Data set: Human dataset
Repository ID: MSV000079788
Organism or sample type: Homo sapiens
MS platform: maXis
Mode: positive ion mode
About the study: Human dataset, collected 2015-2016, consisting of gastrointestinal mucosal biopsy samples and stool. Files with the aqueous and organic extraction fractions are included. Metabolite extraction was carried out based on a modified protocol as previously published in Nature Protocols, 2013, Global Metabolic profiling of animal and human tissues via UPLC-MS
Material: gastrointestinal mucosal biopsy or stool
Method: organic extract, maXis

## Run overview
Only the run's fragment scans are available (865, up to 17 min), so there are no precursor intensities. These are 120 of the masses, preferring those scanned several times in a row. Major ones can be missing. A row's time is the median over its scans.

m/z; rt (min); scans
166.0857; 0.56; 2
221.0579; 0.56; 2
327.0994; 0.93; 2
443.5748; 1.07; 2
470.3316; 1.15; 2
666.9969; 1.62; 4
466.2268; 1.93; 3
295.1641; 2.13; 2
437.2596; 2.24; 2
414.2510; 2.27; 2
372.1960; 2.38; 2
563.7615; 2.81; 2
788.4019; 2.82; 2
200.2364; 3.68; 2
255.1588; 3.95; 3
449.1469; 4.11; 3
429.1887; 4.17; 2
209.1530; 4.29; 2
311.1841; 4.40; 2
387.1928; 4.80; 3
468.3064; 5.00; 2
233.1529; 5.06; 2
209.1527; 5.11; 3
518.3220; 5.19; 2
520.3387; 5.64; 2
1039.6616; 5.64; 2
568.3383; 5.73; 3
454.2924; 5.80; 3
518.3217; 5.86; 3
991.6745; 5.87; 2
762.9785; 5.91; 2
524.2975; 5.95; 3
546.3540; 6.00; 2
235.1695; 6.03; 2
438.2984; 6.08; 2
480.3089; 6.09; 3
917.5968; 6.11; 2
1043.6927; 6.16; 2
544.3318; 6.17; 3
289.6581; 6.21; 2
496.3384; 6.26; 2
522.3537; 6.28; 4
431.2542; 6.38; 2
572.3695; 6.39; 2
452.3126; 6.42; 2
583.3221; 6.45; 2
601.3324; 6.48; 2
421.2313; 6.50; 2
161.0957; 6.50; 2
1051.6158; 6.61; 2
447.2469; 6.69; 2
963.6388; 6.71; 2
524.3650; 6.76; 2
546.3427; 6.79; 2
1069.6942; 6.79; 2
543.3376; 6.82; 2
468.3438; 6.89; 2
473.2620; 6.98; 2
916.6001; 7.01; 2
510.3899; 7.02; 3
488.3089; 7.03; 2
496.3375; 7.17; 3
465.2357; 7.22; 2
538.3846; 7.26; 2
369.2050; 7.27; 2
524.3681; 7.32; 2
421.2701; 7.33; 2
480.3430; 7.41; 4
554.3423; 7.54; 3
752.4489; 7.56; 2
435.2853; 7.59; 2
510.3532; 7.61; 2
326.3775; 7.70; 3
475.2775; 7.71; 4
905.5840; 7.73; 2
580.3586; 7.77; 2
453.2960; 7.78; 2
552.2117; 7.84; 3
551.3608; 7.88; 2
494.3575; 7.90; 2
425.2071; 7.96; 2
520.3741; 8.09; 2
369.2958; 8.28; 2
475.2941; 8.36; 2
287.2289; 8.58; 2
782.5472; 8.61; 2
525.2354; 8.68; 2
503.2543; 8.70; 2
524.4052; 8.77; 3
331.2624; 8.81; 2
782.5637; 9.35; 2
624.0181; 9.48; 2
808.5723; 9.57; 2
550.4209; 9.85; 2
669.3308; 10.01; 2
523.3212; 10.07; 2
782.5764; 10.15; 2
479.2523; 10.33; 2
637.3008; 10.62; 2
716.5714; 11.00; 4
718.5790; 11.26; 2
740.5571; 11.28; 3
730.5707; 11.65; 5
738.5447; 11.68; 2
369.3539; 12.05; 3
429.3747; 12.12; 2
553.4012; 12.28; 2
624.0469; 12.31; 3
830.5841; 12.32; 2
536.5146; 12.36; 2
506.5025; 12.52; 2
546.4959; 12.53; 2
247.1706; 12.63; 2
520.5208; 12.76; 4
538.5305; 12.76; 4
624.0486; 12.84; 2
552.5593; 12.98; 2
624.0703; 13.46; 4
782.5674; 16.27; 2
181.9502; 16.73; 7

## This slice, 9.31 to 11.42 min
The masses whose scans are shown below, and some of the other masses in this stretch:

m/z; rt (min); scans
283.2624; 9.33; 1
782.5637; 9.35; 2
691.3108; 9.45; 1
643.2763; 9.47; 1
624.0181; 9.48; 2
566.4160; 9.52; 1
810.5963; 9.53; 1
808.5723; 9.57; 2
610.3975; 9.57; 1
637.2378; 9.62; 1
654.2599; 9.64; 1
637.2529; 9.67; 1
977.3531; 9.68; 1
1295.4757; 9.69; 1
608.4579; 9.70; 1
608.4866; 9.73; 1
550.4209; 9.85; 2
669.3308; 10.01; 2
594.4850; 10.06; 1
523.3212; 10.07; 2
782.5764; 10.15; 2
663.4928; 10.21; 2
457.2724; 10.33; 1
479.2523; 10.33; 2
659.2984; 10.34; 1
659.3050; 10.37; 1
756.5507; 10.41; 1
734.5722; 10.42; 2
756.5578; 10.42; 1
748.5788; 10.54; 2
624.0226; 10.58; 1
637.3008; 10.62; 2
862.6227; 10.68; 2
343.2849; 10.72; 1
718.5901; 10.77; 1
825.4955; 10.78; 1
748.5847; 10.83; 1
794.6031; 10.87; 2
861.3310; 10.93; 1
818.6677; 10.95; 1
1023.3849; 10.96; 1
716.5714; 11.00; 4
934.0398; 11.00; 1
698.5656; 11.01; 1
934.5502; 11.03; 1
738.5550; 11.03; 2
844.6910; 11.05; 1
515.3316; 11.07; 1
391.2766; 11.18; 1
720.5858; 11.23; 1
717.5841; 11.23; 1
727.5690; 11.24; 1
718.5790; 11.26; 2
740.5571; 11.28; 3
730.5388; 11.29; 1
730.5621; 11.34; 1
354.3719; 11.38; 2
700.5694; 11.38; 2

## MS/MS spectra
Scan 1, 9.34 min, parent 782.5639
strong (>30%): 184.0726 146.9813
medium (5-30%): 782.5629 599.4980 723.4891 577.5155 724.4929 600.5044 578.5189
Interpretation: Ion formula C42H82NNaO8P+; adduct and structure open. Estimated probability 0.97.
Assigned peaks: 782.5629 C42H82NNaO8P+ (precursor); 723.4891 C39H73NaO8P+ (C3H9N lost); 146.9813 C2H5NaO4P+

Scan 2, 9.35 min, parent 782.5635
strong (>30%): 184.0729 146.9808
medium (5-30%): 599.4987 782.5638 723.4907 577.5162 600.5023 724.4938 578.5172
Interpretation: Ion formula C42H82NNaO8P+; adduct and structure open. Estimated probability 0.97.
Assigned peaks: 782.5638 C42H82NNaO8P+ (precursor); 723.4907 C39H73NaO8P+ (C3H9N lost); 146.9808 C2H5NaO4P+

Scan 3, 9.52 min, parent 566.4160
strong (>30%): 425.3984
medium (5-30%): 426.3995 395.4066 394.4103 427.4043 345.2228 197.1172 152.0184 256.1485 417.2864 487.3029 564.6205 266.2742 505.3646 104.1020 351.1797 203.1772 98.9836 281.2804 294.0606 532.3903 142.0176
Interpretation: LPE 24:0, C29H60NO7P, [M+H]+; lysophosphatidylethanolamine by its class-specific fragments.
Assigned peaks: 505.3646 C27H54O6P+ (C2H7NO lost); 425.3984 C27H53O3+; 203.1772 C15H23+; 197.1172 C11H17O3+; 98.9836 H4O4P+

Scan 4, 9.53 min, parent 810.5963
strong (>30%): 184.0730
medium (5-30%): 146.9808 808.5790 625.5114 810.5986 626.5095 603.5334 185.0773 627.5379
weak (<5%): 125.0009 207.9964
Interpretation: Ion formula probably C46H85NO8P+. The call may need more than this one scan. Estimated probability 0.51.
Assigned peaks: 810.5986 C46H85NO8P+ (precursor); 625.5114 C34H74O7P+; 603.5334 C39H71O4+; 184.0730 C5H15NO4P+

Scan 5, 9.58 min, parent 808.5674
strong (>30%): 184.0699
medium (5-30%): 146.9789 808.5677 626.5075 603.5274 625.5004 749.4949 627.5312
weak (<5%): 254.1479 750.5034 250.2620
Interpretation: C42H83NO11P+; most likely C42H82NO11P as [M+H]+. No structure assigned.

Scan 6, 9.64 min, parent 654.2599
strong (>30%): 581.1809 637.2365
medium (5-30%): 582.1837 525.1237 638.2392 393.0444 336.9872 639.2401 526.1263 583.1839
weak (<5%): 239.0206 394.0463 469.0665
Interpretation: Formula candidates: C31H39F3N3O9+, score 0.15. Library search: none.

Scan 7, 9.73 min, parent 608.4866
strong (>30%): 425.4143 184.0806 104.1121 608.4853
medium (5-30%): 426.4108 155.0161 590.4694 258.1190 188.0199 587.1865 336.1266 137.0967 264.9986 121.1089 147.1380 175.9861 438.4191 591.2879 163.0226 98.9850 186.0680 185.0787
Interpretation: Ion formula probably C36H66NO6+. Estimated probability 0.54.
Assigned peaks: 608.4853 C36H66NO6+ (precursor); 438.4191 C32H54+•; 425.4143 C31H53+; 184.0806 C5H14NO6+; 163.0226 C5H7O6+; 147.1380 C8H19O2+

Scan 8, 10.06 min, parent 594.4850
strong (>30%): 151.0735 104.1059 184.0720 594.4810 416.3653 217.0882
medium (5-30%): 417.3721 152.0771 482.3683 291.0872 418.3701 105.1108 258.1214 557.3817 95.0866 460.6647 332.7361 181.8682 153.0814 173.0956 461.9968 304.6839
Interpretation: Ion formula probably C32H69NO6P+.

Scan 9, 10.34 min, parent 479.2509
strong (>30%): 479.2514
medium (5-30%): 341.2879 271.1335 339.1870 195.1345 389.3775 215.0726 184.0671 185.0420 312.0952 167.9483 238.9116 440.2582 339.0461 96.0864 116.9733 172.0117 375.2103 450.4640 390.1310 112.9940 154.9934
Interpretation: Ion formula probably C26H36N2NaO5+. This ion alone may not settle the call.

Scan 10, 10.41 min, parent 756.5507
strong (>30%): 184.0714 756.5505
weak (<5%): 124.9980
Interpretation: Level 3: PC 34:3 | C42H78NO8P | [M+H]+.
Assigned peaks: 756.5505 C42H79NO8P+ (precursor); 184.0714 C5H15NO4P+

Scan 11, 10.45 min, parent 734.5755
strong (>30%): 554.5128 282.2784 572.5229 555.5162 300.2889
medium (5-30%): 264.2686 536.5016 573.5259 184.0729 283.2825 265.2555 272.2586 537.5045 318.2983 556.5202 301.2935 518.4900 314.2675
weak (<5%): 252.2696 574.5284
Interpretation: C40H80NO10+; most likely C40H79NO10 as [M+H]+. No structure assigned. Estimated probability 0.97.
Assigned peaks: 572.5229 C34H70NO5+; 554.5128 C34H68NO4+; 536.5016 C34H66NO3+; 318.2983 C18H40NO3+; 314.2675 C18H36NO3+; 300.2889 C18H38NO2+; 282.2784 C18H36NO+; 272.2586 C16H34NO2+; 264.2686 C18H34N+

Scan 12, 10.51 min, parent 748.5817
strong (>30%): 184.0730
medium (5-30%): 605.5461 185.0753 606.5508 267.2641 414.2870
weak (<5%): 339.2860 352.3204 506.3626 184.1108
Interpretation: phosphatidylcholine; PC 33:0; C41H82NO8P; [M+H]+.
Assigned peaks: 605.5461 C39H73O4+; 352.3204 C22H42NO2+; 339.2860 C21H39O3+; 184.1108 C13H14N+; 184.0730 C5H15NO4P+

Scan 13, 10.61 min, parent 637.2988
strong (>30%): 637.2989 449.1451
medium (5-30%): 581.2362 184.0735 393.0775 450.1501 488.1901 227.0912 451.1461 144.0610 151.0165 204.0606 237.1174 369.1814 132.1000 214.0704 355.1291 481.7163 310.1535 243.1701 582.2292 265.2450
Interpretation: Neutral losses: C4H8 to 581.2362. No formula scored well. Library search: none.

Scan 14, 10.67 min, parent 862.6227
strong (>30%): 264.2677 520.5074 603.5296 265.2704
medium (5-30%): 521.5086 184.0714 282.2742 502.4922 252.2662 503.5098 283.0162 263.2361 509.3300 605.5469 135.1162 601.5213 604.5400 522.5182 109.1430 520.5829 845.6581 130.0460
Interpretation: C46H88NO13+; most likely C46H87NO13 as [M+H]+. No structure assigned. Estimated probability 0.99. Likely class: Sphingolipids.
Assigned peaks: 605.5469 C39H73O4+; 603.5296 C39H71O4+; 520.5074 C34H66NO2+; 509.3300 C25H49O10+; 283.0162 C7H9NO11+•; 264.2677 C18H34N+; 263.2361 C18H31O+; 252.2662 C17H34N+; 135.1162 C10H15+

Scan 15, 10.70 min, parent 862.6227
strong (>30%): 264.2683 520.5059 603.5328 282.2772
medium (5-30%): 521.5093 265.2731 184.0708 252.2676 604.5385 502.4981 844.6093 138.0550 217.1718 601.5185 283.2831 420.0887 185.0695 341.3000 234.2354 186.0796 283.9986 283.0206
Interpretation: C46H88NO13+; most likely C46H87NO13 as [M+H]+. No structure assigned. Estimated probability 0.99. Likely class: Sphingolipids.
Assigned peaks: 844.6093 C46H86NO12+ (H2O lost); 604.5385 C39H72O4+•; 603.5328 C39H71O4+; 520.5059 C34H66NO2+; 502.4981 C34H64NO+; 282.2772 C18H36NO+; 264.2683 C18H34N+; 252.2676 C17H34N+; 138.0550 C7H8NO2+

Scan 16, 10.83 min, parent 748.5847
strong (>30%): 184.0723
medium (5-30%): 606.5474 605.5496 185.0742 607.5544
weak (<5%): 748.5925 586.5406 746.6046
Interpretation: Level 3: PC 33:0 | C41H82NO8P | [M+H]+. Sum composition; the individual chains are not resolved.
Assigned peaks: 605.5496 C39H73O4+; 586.5406 C35H72NO5+; 184.0723 C5H15NO4P+

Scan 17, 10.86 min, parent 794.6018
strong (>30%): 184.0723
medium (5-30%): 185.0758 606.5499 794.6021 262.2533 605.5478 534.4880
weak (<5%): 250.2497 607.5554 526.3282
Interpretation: Lipid: PC O-38:5 (C46H84NO7P, [M+H]+). Only the total of carbons and double bonds is known.
Assigned peaks: 794.6021 C46H85NO7P+ (precursor); 605.5478 C39H73O4+; 534.4880 C34H64NO3+; 526.3282 C28H49NO6P+; 262.2533 C18H32N+; 184.0723 C5H15NO4P+

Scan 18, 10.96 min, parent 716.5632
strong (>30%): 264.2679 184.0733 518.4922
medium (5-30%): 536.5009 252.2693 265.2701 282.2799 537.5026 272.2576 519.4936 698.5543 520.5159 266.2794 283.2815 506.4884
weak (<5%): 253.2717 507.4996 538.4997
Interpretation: [M+H]+ of C40H77NO9. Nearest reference: HexCer 34:1;O3; the fit is partial. Sum composition; the individual chains are not resolved.
Assigned peaks: 536.5009 C34H66NO3+; 518.4922 C34H64NO2+; 506.4884 C33H64NO2+; 272.2576 C16H34NO2+; 264.2679 C18H34N+

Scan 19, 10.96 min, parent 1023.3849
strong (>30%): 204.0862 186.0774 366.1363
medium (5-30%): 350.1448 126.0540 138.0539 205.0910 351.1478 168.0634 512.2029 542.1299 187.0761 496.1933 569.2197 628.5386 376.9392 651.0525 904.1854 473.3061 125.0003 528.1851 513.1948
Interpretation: Ion formula probably C40H67N2O28+. Estimated probability 0.89.
Assigned peaks: 651.0525 C19H23O25+; 512.2029 C31H30NO6+; 496.1933 C27H30NO8+; 366.1363 C14H24NO10+; 350.1448 C14H24NO9+; 204.0862 C8H14NO5+; 186.0774 C11H10N2O+•; 138.0539 C7H8NO2+; 126.0540 C6H8NO2+

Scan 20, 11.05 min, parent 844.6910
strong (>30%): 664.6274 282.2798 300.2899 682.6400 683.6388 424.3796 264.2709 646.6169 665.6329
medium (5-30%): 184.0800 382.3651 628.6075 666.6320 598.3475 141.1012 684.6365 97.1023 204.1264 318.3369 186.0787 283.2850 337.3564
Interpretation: Ion formula C48H94NO10+; adduct and structure open.

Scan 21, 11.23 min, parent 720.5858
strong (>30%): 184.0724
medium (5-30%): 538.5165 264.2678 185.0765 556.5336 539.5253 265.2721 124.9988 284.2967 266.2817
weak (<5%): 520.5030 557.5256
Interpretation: ether phosphatidylcholine; PC O-32:0; C40H82NO7P; [M+H]+.
Assigned peaks: 557.5256 C38H69O2+; 538.5165 C34H68NO3+; 266.2817 C18H36N+; 264.2678 C18H34N+; 184.0724 C5H15NO4P+; 124.9988 C2H6O4P+

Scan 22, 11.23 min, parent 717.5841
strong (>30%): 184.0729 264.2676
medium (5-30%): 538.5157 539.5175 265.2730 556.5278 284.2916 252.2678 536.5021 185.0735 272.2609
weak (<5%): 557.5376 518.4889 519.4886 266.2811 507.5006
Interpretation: SM 35:1;O2, C40H81N2O6P, [M+H]+; sphingomyelin by its class-specific fragments. Only the total of carbons and double bonds is known.
Assigned peaks: 539.5175 C38H67O+; 538.5157 C34H68NO3+; 536.5021 C34H66NO3+; 518.4889 C34H64NO2+; 264.2676 C18H34N+; 252.2678 C17H34N+; 184.0729 C5H15NO4P+

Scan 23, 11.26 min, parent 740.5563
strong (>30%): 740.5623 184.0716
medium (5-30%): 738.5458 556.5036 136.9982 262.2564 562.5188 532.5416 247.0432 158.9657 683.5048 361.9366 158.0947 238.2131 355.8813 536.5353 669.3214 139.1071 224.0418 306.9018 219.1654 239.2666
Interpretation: Level 3: PC O-34:4 | C42H78NO7P | [M+H]+. Only the total of carbons and double bonds is known.
Assigned peaks: 740.5623 C42H79NO7P+ (precursor); 562.5188 C36H68NO3+; 536.5353 C35H70NO2+; 532.5416 C36H70NO+; 184.0716 C5H15NO4P+; 158.0947 C11H12N+; 136.9982 C3H6O4P+

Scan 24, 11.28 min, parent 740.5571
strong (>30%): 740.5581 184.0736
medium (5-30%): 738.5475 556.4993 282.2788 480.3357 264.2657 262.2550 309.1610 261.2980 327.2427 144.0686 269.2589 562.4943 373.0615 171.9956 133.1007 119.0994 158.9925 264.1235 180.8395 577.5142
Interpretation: [M+H]+ of PC O-34:4, C42H78NO7P (rule-based lipid annotation).
Assigned peaks: 740.5581 C42H79NO7P+ (precursor); 577.5142 C37H69O4+; 480.3357 C28H49O4P+•; 282.2788 C18H36NO+; 264.2657 C18H34N+; 264.1235 C14H18NO4+; 184.0736 C5H15NO4P+; 133.1007 C10H13+

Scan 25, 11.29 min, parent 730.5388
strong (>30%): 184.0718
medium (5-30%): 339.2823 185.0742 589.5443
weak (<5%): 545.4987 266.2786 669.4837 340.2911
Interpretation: Ion formula C40H77NO8P+; adduct and structure open. Estimated probability 0.93. Likely class: Glycerophospholipids.
Assigned peaks: 669.4837 C38H70O7P+ (C2H7NO lost); 184.0718 C5H15NO4P+

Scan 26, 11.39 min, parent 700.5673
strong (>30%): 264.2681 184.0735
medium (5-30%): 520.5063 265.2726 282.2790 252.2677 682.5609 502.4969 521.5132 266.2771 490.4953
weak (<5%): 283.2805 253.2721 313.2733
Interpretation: HexCer 18:1;O2/16:0, C40H77NO8, [M+H]+; hexosylceramide by its class-specific fragments.
Assigned peaks: 682.5609 C40H76NO7+ (H2O lost); 520.5063 C34H66NO2+; 502.4969 C34H64NO+; 490.4953 C33H64NO+; 313.2733 C19H37O3+; 282.2790 C18H36NO+; 264.2681 C18H34N+; 252.2677 C17H34N+

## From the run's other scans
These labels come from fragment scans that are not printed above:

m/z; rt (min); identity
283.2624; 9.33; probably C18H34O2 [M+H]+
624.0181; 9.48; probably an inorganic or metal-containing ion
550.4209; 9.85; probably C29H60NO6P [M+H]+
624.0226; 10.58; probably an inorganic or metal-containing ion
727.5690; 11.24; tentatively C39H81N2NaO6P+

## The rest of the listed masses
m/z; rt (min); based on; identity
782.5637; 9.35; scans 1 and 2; C42H82NNaO8P+
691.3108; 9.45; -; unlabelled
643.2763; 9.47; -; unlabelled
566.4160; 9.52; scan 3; LPE 24:0, C29H60NO7P [M+H]+
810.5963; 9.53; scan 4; tentatively C46H85NO8P+
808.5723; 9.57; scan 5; probably C42H82NO11P [M+H]+
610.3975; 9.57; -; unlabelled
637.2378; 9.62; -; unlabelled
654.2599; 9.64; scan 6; unlabelled
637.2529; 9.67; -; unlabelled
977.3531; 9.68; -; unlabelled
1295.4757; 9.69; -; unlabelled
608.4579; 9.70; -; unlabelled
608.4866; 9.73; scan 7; tentatively C36H66NO6+
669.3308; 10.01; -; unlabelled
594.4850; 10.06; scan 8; tentatively C32H69NO6P+
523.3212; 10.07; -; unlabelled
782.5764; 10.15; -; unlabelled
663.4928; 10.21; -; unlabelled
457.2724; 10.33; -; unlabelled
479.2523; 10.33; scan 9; tentatively C26H36N2NaO5+
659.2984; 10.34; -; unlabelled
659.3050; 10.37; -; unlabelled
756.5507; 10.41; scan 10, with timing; PC 34:3, C42H78NO8P [M+H]+, though it may just be [M+Na]+ of the molecule that gives 734.5722 (C40H79NO10)
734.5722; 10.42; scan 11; probably C40H79NO10 [M+H]+
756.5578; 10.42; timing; probably [M+Na]+ of the molecule that gives 734.5722 (C40H79NO10)
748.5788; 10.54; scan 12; PC 33:0, C41H82NO8P [M+H]+
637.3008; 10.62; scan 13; unlabelled
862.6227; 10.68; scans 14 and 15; probably C46H87NO13 [M+H]+
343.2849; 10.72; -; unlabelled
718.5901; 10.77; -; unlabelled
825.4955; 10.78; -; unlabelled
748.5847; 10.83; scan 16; PC 33:0, C41H82NO8P [M+H]+
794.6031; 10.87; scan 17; PC O-38:5, C46H84NO7P [M+H]+
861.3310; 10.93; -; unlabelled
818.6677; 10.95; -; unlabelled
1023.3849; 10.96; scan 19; tentatively C40H67N2O28+
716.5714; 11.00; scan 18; tentatively HexCer 34:1;O3 or an isomer, C40H77NO9 [M+H]+
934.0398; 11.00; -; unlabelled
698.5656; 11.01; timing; probably [M+H-H2O]+ of the molecule that gives 716.5714 (tentatively HexCer 34:1;O3 or an isomer)
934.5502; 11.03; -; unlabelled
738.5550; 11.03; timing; probably [M+Na]+ of the molecule that gives 716.5714 (tentatively HexCer 34:1;O3 or an isomer)
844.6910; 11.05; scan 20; probably C48H94NO10+
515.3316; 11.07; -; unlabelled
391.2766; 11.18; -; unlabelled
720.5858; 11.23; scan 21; PC O-32:0, C40H82NO7P [M+H]+
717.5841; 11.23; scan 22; SM 35:1;O2, C40H81N2O6P [M+H]+
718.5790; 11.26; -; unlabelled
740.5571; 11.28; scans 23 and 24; PC O-34:4, C42H78NO7P [M+H]+
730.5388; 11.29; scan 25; C40H77NO8P+
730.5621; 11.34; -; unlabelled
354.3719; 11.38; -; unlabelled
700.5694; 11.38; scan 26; HexCer 18:1;O2/16:0, C40H77NO8 [M+H]+

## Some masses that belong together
- At 10.42 min, 2 masses probably come from one molecule, C40H79NO10: 734.5722 [M+H]+ and 756.5578 [M+Na]+.
- At 11.00 min, 3 masses probably come from one molecule, tentatively HexCer 34:1;O3 or an isomer (C40H77NO9): 716.5714 [M+H]+, 738.5550 [M+Na]+ and 698.5656 [M+H-H2O]+.